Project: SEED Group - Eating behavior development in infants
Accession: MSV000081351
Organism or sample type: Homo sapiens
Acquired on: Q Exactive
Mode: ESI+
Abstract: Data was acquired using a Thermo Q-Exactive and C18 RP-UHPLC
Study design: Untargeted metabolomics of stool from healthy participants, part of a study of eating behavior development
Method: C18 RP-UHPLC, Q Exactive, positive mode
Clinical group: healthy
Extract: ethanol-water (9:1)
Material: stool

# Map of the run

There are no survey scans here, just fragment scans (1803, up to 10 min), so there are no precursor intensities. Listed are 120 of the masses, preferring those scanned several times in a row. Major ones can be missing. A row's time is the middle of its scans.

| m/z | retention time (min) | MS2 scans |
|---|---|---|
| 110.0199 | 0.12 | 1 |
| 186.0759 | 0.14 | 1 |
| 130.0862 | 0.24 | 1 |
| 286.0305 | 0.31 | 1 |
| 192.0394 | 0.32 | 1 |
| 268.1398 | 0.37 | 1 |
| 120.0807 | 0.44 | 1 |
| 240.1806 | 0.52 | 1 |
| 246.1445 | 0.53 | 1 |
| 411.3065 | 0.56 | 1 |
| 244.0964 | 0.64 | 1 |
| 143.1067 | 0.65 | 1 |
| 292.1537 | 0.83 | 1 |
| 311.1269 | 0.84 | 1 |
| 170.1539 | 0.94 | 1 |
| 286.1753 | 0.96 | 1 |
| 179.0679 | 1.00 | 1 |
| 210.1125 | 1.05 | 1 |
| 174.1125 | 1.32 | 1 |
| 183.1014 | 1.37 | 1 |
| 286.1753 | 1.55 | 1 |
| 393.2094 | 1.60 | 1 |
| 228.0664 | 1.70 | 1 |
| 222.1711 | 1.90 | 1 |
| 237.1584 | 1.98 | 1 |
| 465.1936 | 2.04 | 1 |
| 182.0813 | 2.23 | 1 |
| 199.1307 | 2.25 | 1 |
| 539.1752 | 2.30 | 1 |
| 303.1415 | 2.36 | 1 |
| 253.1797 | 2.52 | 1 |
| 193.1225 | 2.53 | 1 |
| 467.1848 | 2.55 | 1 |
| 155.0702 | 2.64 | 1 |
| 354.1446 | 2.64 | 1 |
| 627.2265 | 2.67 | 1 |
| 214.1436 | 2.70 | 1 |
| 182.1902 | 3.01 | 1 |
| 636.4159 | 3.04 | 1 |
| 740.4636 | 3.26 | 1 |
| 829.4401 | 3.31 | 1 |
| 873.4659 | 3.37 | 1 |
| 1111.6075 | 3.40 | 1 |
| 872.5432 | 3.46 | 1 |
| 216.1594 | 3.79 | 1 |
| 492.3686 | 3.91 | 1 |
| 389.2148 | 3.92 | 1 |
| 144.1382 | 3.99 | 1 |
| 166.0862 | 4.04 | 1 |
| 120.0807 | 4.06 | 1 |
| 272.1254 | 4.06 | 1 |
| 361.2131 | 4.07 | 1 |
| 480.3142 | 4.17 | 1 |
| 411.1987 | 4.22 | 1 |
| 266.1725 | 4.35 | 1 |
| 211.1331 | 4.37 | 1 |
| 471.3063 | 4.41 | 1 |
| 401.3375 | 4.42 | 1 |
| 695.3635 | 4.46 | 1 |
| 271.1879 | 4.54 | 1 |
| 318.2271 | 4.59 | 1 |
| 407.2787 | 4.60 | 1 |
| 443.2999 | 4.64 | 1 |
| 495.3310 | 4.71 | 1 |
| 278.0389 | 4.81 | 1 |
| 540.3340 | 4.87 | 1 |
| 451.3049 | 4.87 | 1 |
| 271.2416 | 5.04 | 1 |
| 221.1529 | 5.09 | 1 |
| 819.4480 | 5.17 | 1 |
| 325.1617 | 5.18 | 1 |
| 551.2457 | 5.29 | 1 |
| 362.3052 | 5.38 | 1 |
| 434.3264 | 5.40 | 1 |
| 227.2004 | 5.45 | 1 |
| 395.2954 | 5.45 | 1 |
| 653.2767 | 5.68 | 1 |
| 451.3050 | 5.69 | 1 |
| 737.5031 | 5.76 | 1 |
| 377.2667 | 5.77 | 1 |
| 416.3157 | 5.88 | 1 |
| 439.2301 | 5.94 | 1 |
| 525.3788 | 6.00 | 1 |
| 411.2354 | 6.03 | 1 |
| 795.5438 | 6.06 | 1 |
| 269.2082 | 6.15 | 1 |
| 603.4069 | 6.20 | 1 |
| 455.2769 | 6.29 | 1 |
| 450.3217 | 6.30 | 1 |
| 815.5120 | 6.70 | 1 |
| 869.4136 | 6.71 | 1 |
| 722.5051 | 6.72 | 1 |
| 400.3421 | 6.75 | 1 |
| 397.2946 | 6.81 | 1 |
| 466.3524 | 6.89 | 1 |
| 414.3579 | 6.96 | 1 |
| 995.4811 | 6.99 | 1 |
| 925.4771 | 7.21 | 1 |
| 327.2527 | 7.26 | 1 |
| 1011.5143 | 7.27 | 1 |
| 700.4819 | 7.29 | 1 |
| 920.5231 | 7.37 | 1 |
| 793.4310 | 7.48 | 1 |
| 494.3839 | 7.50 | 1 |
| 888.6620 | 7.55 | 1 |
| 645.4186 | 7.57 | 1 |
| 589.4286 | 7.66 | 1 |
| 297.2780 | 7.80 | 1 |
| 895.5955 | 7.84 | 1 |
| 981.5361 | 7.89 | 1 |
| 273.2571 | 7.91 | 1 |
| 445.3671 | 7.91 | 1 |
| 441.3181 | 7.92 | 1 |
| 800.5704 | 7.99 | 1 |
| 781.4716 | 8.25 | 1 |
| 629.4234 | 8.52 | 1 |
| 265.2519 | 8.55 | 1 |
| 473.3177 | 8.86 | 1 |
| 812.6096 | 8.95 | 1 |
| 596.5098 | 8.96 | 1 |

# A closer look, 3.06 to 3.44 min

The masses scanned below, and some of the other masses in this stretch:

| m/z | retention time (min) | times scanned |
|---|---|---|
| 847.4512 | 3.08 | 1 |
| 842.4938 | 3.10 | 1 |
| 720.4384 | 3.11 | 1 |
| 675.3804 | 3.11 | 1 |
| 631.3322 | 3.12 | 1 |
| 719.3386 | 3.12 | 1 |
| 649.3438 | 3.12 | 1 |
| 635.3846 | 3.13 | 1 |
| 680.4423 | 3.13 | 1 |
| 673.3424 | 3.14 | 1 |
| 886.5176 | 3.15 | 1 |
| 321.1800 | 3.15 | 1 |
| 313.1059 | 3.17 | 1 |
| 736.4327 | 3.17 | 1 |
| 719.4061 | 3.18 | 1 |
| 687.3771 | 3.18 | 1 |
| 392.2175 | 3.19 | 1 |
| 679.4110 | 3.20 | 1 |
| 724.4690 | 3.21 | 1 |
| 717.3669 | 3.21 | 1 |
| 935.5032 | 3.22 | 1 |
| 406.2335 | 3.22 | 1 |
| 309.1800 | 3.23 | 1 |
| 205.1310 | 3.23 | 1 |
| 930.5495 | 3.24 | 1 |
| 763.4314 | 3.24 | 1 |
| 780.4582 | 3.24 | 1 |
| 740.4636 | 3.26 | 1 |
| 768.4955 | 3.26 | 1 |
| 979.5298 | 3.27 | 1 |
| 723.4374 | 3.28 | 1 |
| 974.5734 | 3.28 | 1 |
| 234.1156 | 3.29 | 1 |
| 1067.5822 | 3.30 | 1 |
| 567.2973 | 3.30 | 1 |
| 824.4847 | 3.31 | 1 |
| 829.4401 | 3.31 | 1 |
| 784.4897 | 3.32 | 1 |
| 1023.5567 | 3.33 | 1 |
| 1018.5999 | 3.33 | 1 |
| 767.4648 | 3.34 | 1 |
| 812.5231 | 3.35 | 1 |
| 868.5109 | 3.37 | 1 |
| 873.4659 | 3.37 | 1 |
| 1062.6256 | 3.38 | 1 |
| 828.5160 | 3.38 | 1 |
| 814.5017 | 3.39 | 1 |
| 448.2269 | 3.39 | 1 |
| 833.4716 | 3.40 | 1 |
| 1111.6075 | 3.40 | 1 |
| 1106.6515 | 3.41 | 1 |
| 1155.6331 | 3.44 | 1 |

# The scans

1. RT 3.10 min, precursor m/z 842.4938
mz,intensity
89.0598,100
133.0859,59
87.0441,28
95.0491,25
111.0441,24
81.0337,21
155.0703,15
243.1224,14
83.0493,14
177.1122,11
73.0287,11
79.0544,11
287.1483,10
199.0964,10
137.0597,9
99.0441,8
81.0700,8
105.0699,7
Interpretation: Likely formula C18H36O10 ([2M+NH4]+, ion C36H76NO20+). Another ion of the same compound would help confirm this. (p = 0.73).
Annotated peaks:
- 287.1483 C14H23O6+
- 243.1224 C12H19O5+
- 199.0964 C10H15O4+
- 177.1122 C8H17O4+
- 155.0703 C8H11O3+
- 137.0597 C8H9O2+
- 133.0859 C6H13O3+
- 111.0441 C6H7O2+
- 105.0699 C8H9+
- 99.0441 C5H7O2+
- 95.0491 C6H7O+
- 89.0598 C4H9O2+
- 87.0441 C4H7O2+
- 83.0493 C5H7O+
- 81.0700 C6H9+
- 81.0337 C5H5O+
- 79.0544 C6H7+
- 73.0287 C3H5O2+

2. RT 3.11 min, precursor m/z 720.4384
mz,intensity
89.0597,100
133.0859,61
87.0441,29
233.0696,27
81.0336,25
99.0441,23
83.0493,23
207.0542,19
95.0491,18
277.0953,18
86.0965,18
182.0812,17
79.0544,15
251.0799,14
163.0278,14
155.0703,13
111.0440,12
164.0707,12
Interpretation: By mass alone: 89.0597 C4H9O2+, 87.0441 C4H7O2+, 86.0965 C5H12N+, 83.0493 C5H7O+, 81.0336 C5H5O+, 79.0544 C6H7+. Often a marker: 89.0597 (polyethylene glycol unit), 86.0965 (leucine or isoleucine immonium); isomers are possible.

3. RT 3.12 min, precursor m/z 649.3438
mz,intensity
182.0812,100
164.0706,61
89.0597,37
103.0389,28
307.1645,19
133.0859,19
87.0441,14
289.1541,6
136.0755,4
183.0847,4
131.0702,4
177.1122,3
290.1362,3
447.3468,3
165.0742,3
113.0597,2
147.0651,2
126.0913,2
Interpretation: By mass alone: 103.0389 C4H7O3+, 89.0597 C4H9O2+, 87.0441 C4H7O2+. Often a marker: 89.0597 (polyethylene glycol unit); isomers are possible.

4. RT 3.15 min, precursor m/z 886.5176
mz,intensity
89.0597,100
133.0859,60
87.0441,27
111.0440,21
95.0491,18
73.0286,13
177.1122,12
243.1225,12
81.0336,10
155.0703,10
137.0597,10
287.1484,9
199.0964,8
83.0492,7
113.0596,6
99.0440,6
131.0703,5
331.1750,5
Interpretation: By mass alone: 89.0597 C4H9O2+, 87.0441 C4H7O2+, 81.0336 C5H5O+, 73.0286 C3H5O2+. Often a marker: 89.0597 (polyethylene glycol unit); isomers are possible.

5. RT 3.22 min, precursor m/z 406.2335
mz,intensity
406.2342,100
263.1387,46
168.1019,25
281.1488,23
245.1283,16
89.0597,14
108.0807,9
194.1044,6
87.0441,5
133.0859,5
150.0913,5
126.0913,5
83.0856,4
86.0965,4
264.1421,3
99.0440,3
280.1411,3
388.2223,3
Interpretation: Candidate ion formulas, none certain: C21H32N3O5+, score 0.61. If right, neutral C21H31N3O5, [M+H]+. Assuming C21H32N3O5+: fragments: 388.2223 C21H30N3O4+, 281.1488 C14H21N2O4+, 263.1387 C14H19N2O3+, 245.1283 C14H17N2O2+, 168.1019 C9H14NO2+, 150.0913 C9H12NO+, 126.0913 C7H12NO+, 108.0807 C7H10N+, 99.0440 C5H7O2+, 87.0441 C4H7O2+, 86.0965 C5H12N+, 83.0856 C6H11+.

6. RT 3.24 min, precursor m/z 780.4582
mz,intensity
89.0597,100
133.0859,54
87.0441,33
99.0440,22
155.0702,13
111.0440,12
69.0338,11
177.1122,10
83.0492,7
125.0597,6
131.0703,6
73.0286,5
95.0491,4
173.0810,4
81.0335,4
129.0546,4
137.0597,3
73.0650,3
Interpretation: By mass alone: 89.0597 C4H9O2+, 87.0441 C4H7O2+, 69.0338 C4H5O+. Often a marker: 89.0597 (polyethylene glycol unit); isomers are possible.

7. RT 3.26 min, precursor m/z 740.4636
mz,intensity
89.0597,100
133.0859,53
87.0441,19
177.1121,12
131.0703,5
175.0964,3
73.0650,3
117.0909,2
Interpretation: [M+NH4]+ of C32H66O17, probably HO-PEG16-OH, OCCOCCOCCOCCOCCOCCOCCOCCOCCOCCOCCOCCOCCOCCOCCOCCO. (p = 0.84). Class: Organooxygen compounds.
Annotated peaks:
- 177.1121 C8H17O4+ (piece *CCOCCOCCOCCO)
- 133.0859 C6H13O3+ (piece *CCOCCOCCO)
- 131.0703 C6H11O3+
- 89.0597 C4H9O2+ (piece *CCOCCO)
- 87.0441 C4H7O2+
Structure candidates for C32H66O17 [M+NH4]+, most likely first:
- HO-PEG16-OH, OCCOCCOCCOCCOCCOCCOCCOCCOCCOCCOCCOCCOCCOCCOCCOCCO: 0.84
- none of these: 0.16

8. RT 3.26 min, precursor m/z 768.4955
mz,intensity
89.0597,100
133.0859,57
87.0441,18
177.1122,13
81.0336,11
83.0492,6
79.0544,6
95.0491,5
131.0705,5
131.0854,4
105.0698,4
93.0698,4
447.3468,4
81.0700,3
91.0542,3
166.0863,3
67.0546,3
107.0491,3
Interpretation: Likely formula C34H70O17 ([M+NH4]+, ion C34H74NO17+). (p = 0.85). Class: Organooxygen compounds. This scan alone may not settle the call.
Annotated peaks:
- 177.1122 C8H17O4+
- 133.0859 C6H13O3+
- 131.0854 C10H11+
- 131.0705 C6H11O3+
- 95.0491 C6H7O+
- 89.0597 C4H9O2+
- 87.0441 C4H7O2+
- 83.0492 C5H7O+
- 81.0336 C5H5O+
- 79.0544 C6H7+

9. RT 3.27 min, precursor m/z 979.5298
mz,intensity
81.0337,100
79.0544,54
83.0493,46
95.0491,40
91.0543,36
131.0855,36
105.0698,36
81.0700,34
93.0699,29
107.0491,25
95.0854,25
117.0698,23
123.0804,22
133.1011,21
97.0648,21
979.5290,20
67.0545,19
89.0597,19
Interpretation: By mass alone: 133.1011 C10H13+, 131.0855 C10H11+, 117.0698 C9H9+, 105.0698 C8H9+, 95.0854 C7H11+, 93.0699 C7H9+, 91.0543 C7H7+, 89.0597 C4H9O2+, 83.0493 C5H7O+, 81.0700 C6H9+, 81.0337 C5H5O+, 79.0544 C6H7+, 67.0545 C5H7+. Often a marker: 91.0543 (benzyl or tropylium), 89.0597 (polyethylene glycol unit); isomers are possible.

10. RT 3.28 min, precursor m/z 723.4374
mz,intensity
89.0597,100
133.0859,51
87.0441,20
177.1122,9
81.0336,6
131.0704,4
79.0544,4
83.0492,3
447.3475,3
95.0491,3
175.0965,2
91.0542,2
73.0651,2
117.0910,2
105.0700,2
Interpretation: Elutes with scan 7, and together they fit one molecule, C32H66O17, as [M+NH4]+ there and [M+H]+ here. [M+H]+ of C32H66O17, probably HO-PEG16-OH, OCCOCCOCCOCCOCCOCCOCCOCCOCCOCCOCCOCCOCCOCCOCCOCCO. (p = 0.86). Class: Organooxygen compounds. This scan alone may not settle the call.
Annotated peaks:
- 177.1122 C8H17O4+ (piece *CCOCCOCCOCCO)
- 133.0859 C6H13O3+ (piece *CCOCCOCCO)
- 131.0704 C6H11O3+
- 89.0597 C4H9O2+ (piece *CCOCCO)
- 87.0441 C4H7O2+
- 81.0336 C5H5O+
Structure candidates for C32H66O17 [M+H]+, most likely first:
- HO-PEG16-OH, OCCOCCOCCOCCOCCOCCOCCOCCOCCOCCOCCOCCOCCOCCOCCOCCO: 0.86
- none of these: 0.14

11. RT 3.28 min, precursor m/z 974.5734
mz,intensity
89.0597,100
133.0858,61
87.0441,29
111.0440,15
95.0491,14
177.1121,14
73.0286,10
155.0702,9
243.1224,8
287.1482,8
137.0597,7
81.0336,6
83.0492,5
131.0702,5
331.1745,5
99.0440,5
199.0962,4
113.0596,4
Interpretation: By mass alone: 89.0597 C4H9O2+, 87.0441 C4H7O2+, 73.0286 C3H5O2+. Often a marker: 89.0597 (polyethylene glycol unit); isomers are possible.

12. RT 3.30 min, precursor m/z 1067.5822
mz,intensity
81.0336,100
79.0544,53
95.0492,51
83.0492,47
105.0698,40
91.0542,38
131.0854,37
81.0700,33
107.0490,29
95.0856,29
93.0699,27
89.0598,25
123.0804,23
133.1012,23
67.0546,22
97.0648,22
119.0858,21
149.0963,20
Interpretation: By mass alone: 149.0963 C10H13O+, 133.1012 C10H13+, 131.0854 C10H11+, 119.0858 C9H11+, 105.0698 C8H9+, 95.0856 C7H11+, 93.0699 C7H9+, 91.0542 C7H7+, 89.0598 C4H9O2+, 81.0700 C6H9+, 81.0336 C5H5O+, 79.0544 C6H7+, 67.0546 C5H7+. Often a marker: 91.0542 (benzyl or tropylium), 89.0598 (polyethylene glycol unit); isomers are possible.

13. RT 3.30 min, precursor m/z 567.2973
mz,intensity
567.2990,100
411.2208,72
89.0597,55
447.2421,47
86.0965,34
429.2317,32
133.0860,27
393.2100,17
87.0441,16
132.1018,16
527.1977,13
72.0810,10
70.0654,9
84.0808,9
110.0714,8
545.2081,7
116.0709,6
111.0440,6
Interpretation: By mass alone: 116.0709 C5H10NO2+, 89.0597 C4H9O2+, 87.0441 C4H7O2+, 86.0965 C5H12N+, 84.0808 C5H10N+, 72.0810 C4H10N+, 70.0654 C4H8N+. Often a marker: 89.0597 (polyethylene glycol unit), 86.0965 (leucine or isoleucine immonium); isomers are possible.

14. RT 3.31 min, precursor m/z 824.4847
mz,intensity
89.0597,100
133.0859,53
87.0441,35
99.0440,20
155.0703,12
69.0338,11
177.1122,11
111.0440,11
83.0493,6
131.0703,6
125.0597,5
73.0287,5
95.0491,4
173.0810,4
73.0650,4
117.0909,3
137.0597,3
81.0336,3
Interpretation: Best ion formula, uncertain: C36H74NO19+. (p = 0.59).
Annotated peaks:
- 177.1122 C8H17O4+
- 155.0703 C8H11O3+
- 133.0859 C6H13O3+
- 131.0703 C6H11O3+
- 125.0597 C7H9O2+
- 111.0440 C6H7O2+
- 99.0440 C5H7O2+
- 89.0597 C4H9O2+
- 87.0441 C4H7O2+
- 83.0493 C5H7O+
- 73.0287 C3H5O2+
- 69.0338 C4H5O+
Structure candidates for C36H70O19 [M+NH4]+, most likely first:
- OCCOCCOCCOCCOCCOCCOCCOCCOC1COC2C(OCCOCCOCCOCCOCCOCCOCCO)COC12 (in silico): 0.09
- OCCOCCOCCOCCOCCOCCOCCOCCOCCOC1COC2C(OCCOCCOCCOCCOCCOCCO)COC12 (in silico): 0.03
- none of these: 0.88

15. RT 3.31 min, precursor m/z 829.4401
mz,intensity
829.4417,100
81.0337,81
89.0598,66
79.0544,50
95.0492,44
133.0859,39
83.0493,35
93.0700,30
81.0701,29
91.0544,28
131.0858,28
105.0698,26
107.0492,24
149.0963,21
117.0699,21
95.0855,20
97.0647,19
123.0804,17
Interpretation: By mass alone: 149.0963 C10H13O+, 131.0858 C10H11+, 117.0699 C9H9+, 105.0698 C8H9+, 95.0855 C7H11+, 93.0700 C7H9+, 91.0544 C7H7+, 89.0598 C4H9O2+, 83.0493 C5H7O+, 81.0701 C6H9+, 81.0337 C5H5O+, 79.0544 C6H7+. Often a marker: 91.0544 (benzyl or tropylium), 89.0598 (polyethylene glycol unit); isomers are possible.

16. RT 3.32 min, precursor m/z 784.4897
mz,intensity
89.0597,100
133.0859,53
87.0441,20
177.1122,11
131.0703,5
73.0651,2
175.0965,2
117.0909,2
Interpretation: [M+NH4]+ of C34H70O18, probably HO-PEG17-OH, OCCOCCOCCOCCOCCOCCOCCOCCOCCOCCOCCOCCOCCOCCOCCOCCOCCO. (p = 0.87). Class: Organooxygen compounds.
Annotated peaks:
- 177.1122 C8H17O4+ (piece *CCOCCOCCOCCO)
- 133.0859 C6H13O3+ (piece *CCOCCOCCO)
- 131.0703 C6H11O3+
- 89.0597 C4H9O2+ (piece *CCOCCO)
- 87.0441 C4H7O2+
Structure candidates for C34H70O18 [M+NH4]+, most likely first:
- HO-PEG17-OH, OCCOCCOCCOCCOCCOCCOCCOCCOCCOCCOCCOCCOCCOCCOCCOCCOCCO: 0.87
- none of these: 0.13

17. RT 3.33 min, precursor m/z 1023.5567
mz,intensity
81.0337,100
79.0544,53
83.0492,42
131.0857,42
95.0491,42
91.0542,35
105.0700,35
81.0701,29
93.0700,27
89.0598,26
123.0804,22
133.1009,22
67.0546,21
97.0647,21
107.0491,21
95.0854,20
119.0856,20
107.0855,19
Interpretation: Best ion formula, uncertain: C44H88NaO24+. Another ion of the same compound would help confirm this. (p = 0.68).
Annotated peaks:
- 133.1009 C10H13+
- 131.0857 C10H11+
- 123.0804 C8H11O+
- 119.0856 C9H11+
- 107.0855 C8H11+
- 107.0491 C7H7O+
- 105.0700 C8H9+
- 97.0647 C6H9O+
- 95.0854 C7H11+
- 95.0491 C6H7O+
- 93.0700 C7H9+
- 91.0542 C7H7+
- 89.0598 C4H9O2+
- 83.0492 C5H7O+
- 81.0701 C6H9+
- 81.0337 C5H5O+
- 79.0544 C6H7+
- 67.0546 C5H7+

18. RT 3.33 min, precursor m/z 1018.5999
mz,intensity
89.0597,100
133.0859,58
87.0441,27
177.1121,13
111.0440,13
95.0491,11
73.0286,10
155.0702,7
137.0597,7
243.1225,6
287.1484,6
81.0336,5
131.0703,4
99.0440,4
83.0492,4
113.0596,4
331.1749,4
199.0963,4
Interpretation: Likely formula C22H44O12 ([2M+NH4]+, ion C44H92NO24+). Another ion of the same compound would help confirm this. (p = 0.79).
Annotated peaks:
- 331.1749 C16H27O7+
- 287.1484 C14H23O6+
- 243.1225 C12H19O5+
- 177.1121 C8H17O4+
- 155.0702 C8H11O3+
- 137.0597 C8H9O2+
- 133.0859 C6H13O3+
- 131.0703 C6H11O3+
- 113.0596 C6H9O2+
- 111.0440 C6H7O2+
- 99.0440 C5H7O2+
- 95.0491 C6H7O+
- 89.0597 C4H9O2+
- 87.0441 C4H7O2+
- 83.0492 C5H7O+
- 81.0336 C5H5O+
- 73.0286 C3H5O2+

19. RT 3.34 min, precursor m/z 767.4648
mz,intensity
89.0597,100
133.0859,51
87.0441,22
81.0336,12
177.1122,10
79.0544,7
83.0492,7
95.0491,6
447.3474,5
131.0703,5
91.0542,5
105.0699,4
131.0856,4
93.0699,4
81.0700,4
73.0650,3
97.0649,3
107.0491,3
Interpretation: Elutes with scan 16, and together they fit one molecule, C34H70O18, as [M+NH4]+ there and [M+H]+ here. [M+H]+ of C34H70O18, probably HO-PEG17-OH, OCCOCCOCCOCCOCCOCCOCCOCCOCCOCCOCCOCCOCCOCCOCCOCCOCCO. This scan alone may not settle the call. (p = 0.73).
Annotated peaks:
- 177.1122 C8H17O4+ (piece *CCOCCOCCOCCO)
- 133.0859 C6H13O3+ (piece *CCOCCOCCO)
- 131.0856 C10H11+
- 131.0703 C6H11O3+
- 105.0699 C8H9+
- 95.0491 C6H7O+
- 93.0699 C7H9+
- 91.0542 C7H7+
- 89.0597 C4H9O2+ (piece *CCOCCO)
- 87.0441 C4H7O2+
- 83.0492 C5H7O+
- 81.0336 C5H5O+
- 79.0544 C6H7+
Structure candidates for C34H70O18 [M+H]+, most likely first:
- HO-PEG17-OH, OCCOCCOCCOCCOCCOCCOCCOCCOCCOCCOCCOCCOCCOCCOCCOCCOCCO: 0.73
- none of these: 0.27

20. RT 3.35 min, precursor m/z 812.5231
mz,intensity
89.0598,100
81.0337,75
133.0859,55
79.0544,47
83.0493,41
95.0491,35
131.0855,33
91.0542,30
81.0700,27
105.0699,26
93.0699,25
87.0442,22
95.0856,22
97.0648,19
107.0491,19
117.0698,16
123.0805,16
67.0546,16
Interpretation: Likely formula C36H74O18 ([M+NH4]+, ion C36H78NO18+). (p = 0.83). Class: Organooxygen compounds. This scan alone may not settle the call.
Annotated peaks:
- 133.0859 C6H13O3+
- 131.0855 C10H11+
- 123.0805 C8H11O+
- 117.0698 C9H9+
- 107.0491 C7H7O+
- 105.0699 C8H9+
- 97.0648 C6H9O+
- 95.0856 C7H11+
- 95.0491 C6H7O+
- 93.0699 C7H9+
- 91.0542 C7H7+
- 89.0598 C4H9O2+
- 87.0442 C4H7O2+
- 83.0493 C5H7O+
- 81.0700 C6H9+
- 81.0337 C5H5O+
- 79.0544 C6H7+
- 67.0546 C5H7+
Structure candidates for C36H74O18 [M+NH4]+, most likely first:
- CCC(COCCOCCOCCOCCOCCO)(COCCOCCOCCOCCOCCO)COCCOCCOCCOCCOCCO: 0.29
- CCC(COCCOCCOCCOCCO)(COCCOCCOCCOCCO)COCCOCCOCCOCCOCCOCCOCCO (in silico): 0.04
- CCC(CO)(COCCOCCOCCOCCOCCOCCOCCO)COCCOCCOCCOCCOCCOCCOCCOCCO (in silico): 0.03
- none of these: 0.64

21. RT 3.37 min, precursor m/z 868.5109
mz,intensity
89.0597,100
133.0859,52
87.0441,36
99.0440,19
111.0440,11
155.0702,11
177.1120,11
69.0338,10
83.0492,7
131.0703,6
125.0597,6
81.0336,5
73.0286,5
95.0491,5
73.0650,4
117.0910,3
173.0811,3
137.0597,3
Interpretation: By mass alone: 89.0597 C4H9O2+, 87.0441 C4H7O2+, 73.0286 C3H5O2+, 69.0338 C4H5O+. Often a marker: 89.0597 (polyethylene glycol unit); isomers are possible.

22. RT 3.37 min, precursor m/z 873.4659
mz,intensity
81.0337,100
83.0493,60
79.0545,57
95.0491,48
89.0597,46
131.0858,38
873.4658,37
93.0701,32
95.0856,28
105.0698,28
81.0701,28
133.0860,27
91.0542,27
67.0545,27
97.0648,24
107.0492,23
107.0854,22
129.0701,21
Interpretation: By mass alone: 131.0858 C10H11+, 129.0701 C10H9+, 107.0854 C8H11+, 105.0698 C8H9+, 95.0856 C7H11+, 93.0701 C7H9+, 91.0542 C7H7+, 89.0597 C4H9O2+, 83.0493 C5H7O+, 81.0701 C6H9+, 81.0337 C5H5O+, 79.0545 C6H7+, 67.0545 C5H7+. Often a marker: 91.0542 (benzyl or tropylium), 89.0597 (polyethylene glycol unit); isomers are possible.

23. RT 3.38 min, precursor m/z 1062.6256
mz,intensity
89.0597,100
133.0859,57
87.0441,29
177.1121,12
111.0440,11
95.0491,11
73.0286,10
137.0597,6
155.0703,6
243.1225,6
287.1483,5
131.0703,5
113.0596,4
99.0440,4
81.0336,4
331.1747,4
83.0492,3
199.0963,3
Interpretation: By mass alone: 89.0597 C4H9O2+, 87.0441 C4H7O2+, 73.0286 C3H5O2+. Often a marker: 89.0597 (polyethylene glycol unit); isomers are possible.

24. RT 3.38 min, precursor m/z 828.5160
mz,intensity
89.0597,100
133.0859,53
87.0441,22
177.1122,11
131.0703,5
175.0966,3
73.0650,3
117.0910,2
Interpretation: [M+NH4]+ of C36H74O19, probably OCCOCCOCCOCCOCCOCCOCCOCCOCCOCCOCCOCCOCCOCCOCCOCCOCCOCCO. (p = 0.70). Class: Organooxygen compounds.
Annotated peaks:
- 177.1122 C8H17O4+ (piece *CCOCCOCCOCCO)
- 133.0859 C6H13O3+ (piece *CCOCCOCCO)
- 131.0703 C6H11O3+
- 89.0597 C4H9O2+ (piece *CCOCCO)
- 87.0441 C4H7O2+
Structure candidates for C36H74O19 [M+NH4]+, most likely first:
- OCCOCCOCCOCCOCCOCCOCCOCCOCCOCCOCCOCCOCCOCCOCCOCCOCCOCCO: 0.70
- none of these: 0.30

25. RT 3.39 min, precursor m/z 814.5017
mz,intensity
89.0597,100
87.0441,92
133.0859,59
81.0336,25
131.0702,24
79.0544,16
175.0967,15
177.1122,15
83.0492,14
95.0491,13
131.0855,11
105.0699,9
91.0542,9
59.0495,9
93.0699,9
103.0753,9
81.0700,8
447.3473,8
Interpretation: Likely formula C35H72O19 ([M+NH4]+, ion C35H76NO19+). This scan alone may not settle the call. (p = 0.83).
Annotated peaks:
- 447.3473 C28H47O4+
- 177.1122 C8H17O4+
- 175.0967 C8H15O4+
- 133.0859 C6H13O3+
- 131.0855 C10H11+
- 131.0702 C6H11O3+
- 105.0699 C8H9+
- 103.0753 C5H11O2+
- 95.0491 C6H7O+
- 93.0699 C7H9+
- 91.0542 C7H7+
- 89.0597 C4H9O2+
- 87.0441 C4H7O2+
- 83.0492 C5H7O+
- 81.0700 C6H9+
- 81.0336 C5H5O+
- 79.0544 C6H7+
- 59.0495 C3H7O+
Structure candidates for C35H72O19 [M+NH4]+, most likely first:
- OCCOCCOCCOCCOCCOCCOCCOCCOCCOCCOCCOCCOCCOCCOCCOCCOCC(O)CO (in silico): 0.06
- OCCOCCOCCOCCOCC(COCCOCCOCCO)(COCCOCCOCCOCCO)COCCOCCOCCOCCO: 0.04
- none of these: 0.90

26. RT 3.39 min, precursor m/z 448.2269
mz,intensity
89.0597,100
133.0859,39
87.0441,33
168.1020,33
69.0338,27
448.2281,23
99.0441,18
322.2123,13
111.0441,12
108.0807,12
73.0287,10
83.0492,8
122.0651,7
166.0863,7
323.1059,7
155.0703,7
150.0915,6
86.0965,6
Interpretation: By mass alone: 150.0915 C9H12NO+, 108.0807 C7H10N+, 89.0597 C4H9O2+, 87.0441 C4H7O2+, 86.0965 C5H12N+, 73.0287 C3H5O2+, 69.0338 C4H5O+. Often a marker: 89.0597 (polyethylene glycol unit); isomers are possible.

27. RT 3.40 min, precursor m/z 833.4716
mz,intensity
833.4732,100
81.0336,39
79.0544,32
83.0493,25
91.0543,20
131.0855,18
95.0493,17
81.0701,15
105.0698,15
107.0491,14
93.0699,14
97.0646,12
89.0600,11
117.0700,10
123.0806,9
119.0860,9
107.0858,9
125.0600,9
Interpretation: Elutes with scan 24, and together they fit one molecule, C36H74O19, as [M+NH4]+ there and [M+Na]+ here. Tentatively OCCOCCOCCOCCOCCOCCOCCOCCOCCOCCOCCOCCOCCOCCOCCOCCOCCOCCO (C36H74O19, [M+Na]+). (p = 0.64). Class: Organooxygen compounds. Another ion of the same compound would help confirm this.
Annotated peaks:
- 833.4732 C36H74NaO19+ precursor
- 131.0855 C10H11+
- 125.0600 C7H9O2+
- 123.0806 C8H11O+
- 119.0860 C9H11+
- 117.0700 C9H9+
- 107.0858 C8H11+
- 107.0491 C7H7O+
- 105.0698 C8H9+
- 97.0646 C6H9O+
- 95.0493 C6H7O+
- 93.0699 C7H9+
- 91.0543 C7H7+
- 89.0600 C4H9O2+
- 83.0493 C5H7O+
- 81.0701 C6H9+
- 81.0336 C5H5O+
- 79.0544 C6H7+

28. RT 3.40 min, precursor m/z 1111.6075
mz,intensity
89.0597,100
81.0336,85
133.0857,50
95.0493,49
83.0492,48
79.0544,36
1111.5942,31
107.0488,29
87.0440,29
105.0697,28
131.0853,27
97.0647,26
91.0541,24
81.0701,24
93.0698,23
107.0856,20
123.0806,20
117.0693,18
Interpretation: Best ion formula, uncertain: C48H96NaO26+. Another ion of the same compound would help confirm this. (p = 0.66).
Annotated peaks:
- 133.0857 C6H13O3+
- 131.0853 C10H11+
- 123.0806 C8H11O+
- 117.0693 C9H9+
- 107.0856 C8H11+
- 107.0488 C7H7O+
- 105.0697 C8H9+
- 97.0647 C6H9O+
- 95.0493 C6H7O+
- 93.0698 C7H9+
- 91.0541 C7H7+
- 89.0597 C4H9O2+
- 87.0440 C4H7O2+
- 83.0492 C5H7O+
- 81.0701 C6H9+
- 81.0336 C5H5O+
- 79.0544 C6H7+

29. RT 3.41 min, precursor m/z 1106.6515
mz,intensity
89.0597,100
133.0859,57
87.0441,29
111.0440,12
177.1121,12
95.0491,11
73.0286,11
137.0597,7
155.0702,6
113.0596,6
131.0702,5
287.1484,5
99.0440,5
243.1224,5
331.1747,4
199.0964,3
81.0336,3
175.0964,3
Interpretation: Likely formula C24H48O13 ([2M+NH4]+, ion C48H100NO26+). Another ion of the same compound would help confirm this. (p = 0.77).
Annotated peaks:
- 287.1484 C14H23O6+
- 243.1224 C12H19O5+
- 177.1121 C8H17O4+
- 155.0702 C8H11O3+
- 137.0597 C8H9O2+
- 133.0859 C6H13O3+
- 131.0702 C6H11O3+
- 113.0596 C6H9O2+
- 111.0440 C6H7O2+
- 99.0440 C5H7O2+
- 95.0491 C6H7O+
- 89.0597 C4H9O2+
- 87.0441 C4H7O2+
- 73.0286 C3H5O2+

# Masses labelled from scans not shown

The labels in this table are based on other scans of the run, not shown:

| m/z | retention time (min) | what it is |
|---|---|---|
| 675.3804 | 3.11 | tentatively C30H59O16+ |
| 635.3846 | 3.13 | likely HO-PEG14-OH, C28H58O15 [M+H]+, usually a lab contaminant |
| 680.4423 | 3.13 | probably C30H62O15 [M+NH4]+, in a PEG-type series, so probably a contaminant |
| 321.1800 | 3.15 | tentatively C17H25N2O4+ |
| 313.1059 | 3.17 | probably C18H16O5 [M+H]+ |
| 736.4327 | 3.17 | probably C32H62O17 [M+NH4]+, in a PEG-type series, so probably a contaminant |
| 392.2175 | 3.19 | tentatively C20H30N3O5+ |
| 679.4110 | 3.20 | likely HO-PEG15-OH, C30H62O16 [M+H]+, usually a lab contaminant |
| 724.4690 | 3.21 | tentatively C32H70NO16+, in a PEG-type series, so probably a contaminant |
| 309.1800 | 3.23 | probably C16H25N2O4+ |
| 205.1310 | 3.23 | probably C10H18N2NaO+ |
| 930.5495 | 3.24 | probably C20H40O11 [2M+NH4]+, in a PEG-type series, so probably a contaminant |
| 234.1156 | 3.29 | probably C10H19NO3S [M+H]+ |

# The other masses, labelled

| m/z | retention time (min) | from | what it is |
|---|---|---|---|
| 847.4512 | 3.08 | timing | probably [2M+Na]+ of the molecule that gives 842.4938 (C18H36O10), in a PEG-type series, so probably a contaminant |
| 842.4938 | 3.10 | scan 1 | probably C18H36O10 [2M+NH4]+, in a PEG-type series, so probably a contaminant |
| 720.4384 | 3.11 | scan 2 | no label |
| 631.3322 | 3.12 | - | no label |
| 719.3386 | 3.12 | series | likely an ethoxylated polymer, in a series 44.026 Da apart in neutral mass |
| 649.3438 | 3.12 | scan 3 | no label |
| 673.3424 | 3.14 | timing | probably [M+K]+ of the molecule that gives 635.3846 (likely HO-PEG14-OH), usually a lab contaminant |
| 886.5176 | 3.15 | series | likely an ethoxylated polymer, in a series 44.026 Da apart in neutral mass |
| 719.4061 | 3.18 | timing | probably [M+H]+ of the molecule that gives 736.4327 (C32H62O17), in a PEG-type series, so probably a contaminant |
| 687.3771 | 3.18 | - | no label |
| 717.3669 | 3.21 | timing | probably [M+K]+ of the molecule that gives 679.4110 (likely HO-PEG15-OH), usually a lab contaminant |
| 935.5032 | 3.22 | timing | probably [2M+Na]+ of the molecule that gives 930.5495 (C20H40O11), in a PEG-type series, so probably a contaminant |
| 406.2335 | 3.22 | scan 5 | no label |
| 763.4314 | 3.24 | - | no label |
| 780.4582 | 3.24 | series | likely an ethoxylated polymer, in a series 44.026 Da apart in neutral mass |
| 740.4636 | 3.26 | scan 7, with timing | probably [M+NH4]+ of the molecule that gives 723.4374 (likely HO-PEG16-OH), usually a lab contaminant |
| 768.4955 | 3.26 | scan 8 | probably C34H70O17 [M+NH4]+, in a PEG-type series, so probably a contaminant |
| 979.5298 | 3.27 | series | likely an ethoxylated polymer, in a series 44.026 Da apart in neutral mass |
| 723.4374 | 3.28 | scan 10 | likely HO-PEG16-OH, C32H66O17 [M+H]+, usually a lab contaminant |
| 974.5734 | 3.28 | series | likely an ethoxylated polymer, in a series 44.026 Da apart in neutral mass |
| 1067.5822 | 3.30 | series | likely an ethoxylated polymer, in a series 44.026 Da apart in neutral mass |
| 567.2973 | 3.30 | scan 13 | no label |
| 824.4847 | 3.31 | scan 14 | tentatively C36H74NO19+, in a PEG-type series, so probably a contaminant |
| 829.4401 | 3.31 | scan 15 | no label |
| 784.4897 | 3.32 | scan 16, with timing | probably [M+NH4]+ of the molecule that gives 767.4648 (likely HO-PEG17-OH), usually a lab contaminant |
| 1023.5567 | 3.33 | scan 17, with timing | probably [2M+Na]+ of the molecule that gives 1018.5999 (C22H44O12), in a PEG-type series, so probably a contaminant |
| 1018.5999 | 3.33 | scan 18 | probably C22H44O12 [2M+NH4]+, in a PEG-type series, so probably a contaminant |
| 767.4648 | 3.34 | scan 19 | likely HO-PEG17-OH, C34H70O18 [M+H]+, usually a lab contaminant |
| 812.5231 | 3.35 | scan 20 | probably C36H74O18 [M+NH4]+, in a PEG-type series, so probably a contaminant |
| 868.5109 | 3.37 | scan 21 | no label |
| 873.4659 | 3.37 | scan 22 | no label |
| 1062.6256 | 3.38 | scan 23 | no label |
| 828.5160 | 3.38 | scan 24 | likely OCCOCCOCCOCCOCCOCCOCCOCCOCCOCCOCCOCCOCCOCCOCCOCCOCCOCCO, C36H74O19 [M+NH4]+, usually a lab contaminant |
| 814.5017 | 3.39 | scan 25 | probably C35H72O19 [M+NH4]+ |
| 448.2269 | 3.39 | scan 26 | no label |
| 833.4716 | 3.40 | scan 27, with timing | probably [M+Na]+ of the molecule that gives 828.5160 (C36H74O19), usually a lab contaminant |
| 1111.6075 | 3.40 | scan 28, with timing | probably [2M+Na]+ of the molecule that gives 1106.6515 (C24H48O13), in a PEG-type series, so probably a contaminant |
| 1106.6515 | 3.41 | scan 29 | probably C24H48O13 [2M+NH4]+, in a PEG-type series, so probably a contaminant |
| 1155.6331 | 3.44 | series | likely an ethoxylated polymer, in a series 44.026 Da apart in neutral mass |

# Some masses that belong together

- At 3.10 min, 2 masses probably come from one molecule, C18H36O10, in a PEG-type series, so probably a contaminant: 842.4938 [2M+NH4]+ and 847.4512 [2M+Na]+.
- At 3.13 min, 2 masses probably come from one molecule, likely HO-PEG14-OH (C28H58O15), usually a lab contaminant: 635.3846 [M+H]+ and 673.3424 [M+K]+.
- At 3.17 min, 2 masses probably come from one molecule, C32H62O17, in a PEG-type series, so probably a contaminant: 736.4327 [M+NH4]+ and 719.4061 [M+H]+.
- At 3.20 min, 2 masses probably come from one molecule, likely HO-PEG15-OH (C30H62O16), usually a lab contaminant: 679.4110 [M+H]+ and 717.3669 [M+K]+.
- At 3.24 min, 2 masses probably come from one molecule, C20H40O11, in a PEG-type series, so probably a contaminant: 930.5495 [2M+NH4]+ and 935.5032 [2M+Na]+.
- At 3.28 min, 2 masses probably come from one molecule, likely HO-PEG16-OH (C32H66O17), usually a lab contaminant: 723.4374 [M+H]+ and 740.4636 [M+NH4]+.
- At 3.33 min, 2 masses probably come from one molecule, C22H44O12, in a PEG-type series, so probably a contaminant: 1018.5999 [2M+NH4]+ and 1023.5567 [2M+Na]+.
- At 3.34 min, 2 masses probably come from one molecule, likely HO-PEG17-OH (C34H70O18), usually a lab contaminant: 767.4648 [M+H]+ and 784.4897 [M+NH4]+.
- At 3.38 min, 2 masses probably come from one molecule, likely OCCOCCOCCOCCOCCOCCOCCOCCOCCOCCOCCOCCOCCOCCOCCOCCOCCOCCO (C36H74O19), usually a lab contaminant: 828.5160 [M+NH4]+ and 833.4716 [M+Na]+.
- At 3.41 min, 2 masses probably come from one molecule, C24H48O13, in a PEG-type series, so probably a contaminant: 1106.6515 [2M+NH4]+ and 1111.6075 [2M+Na]+.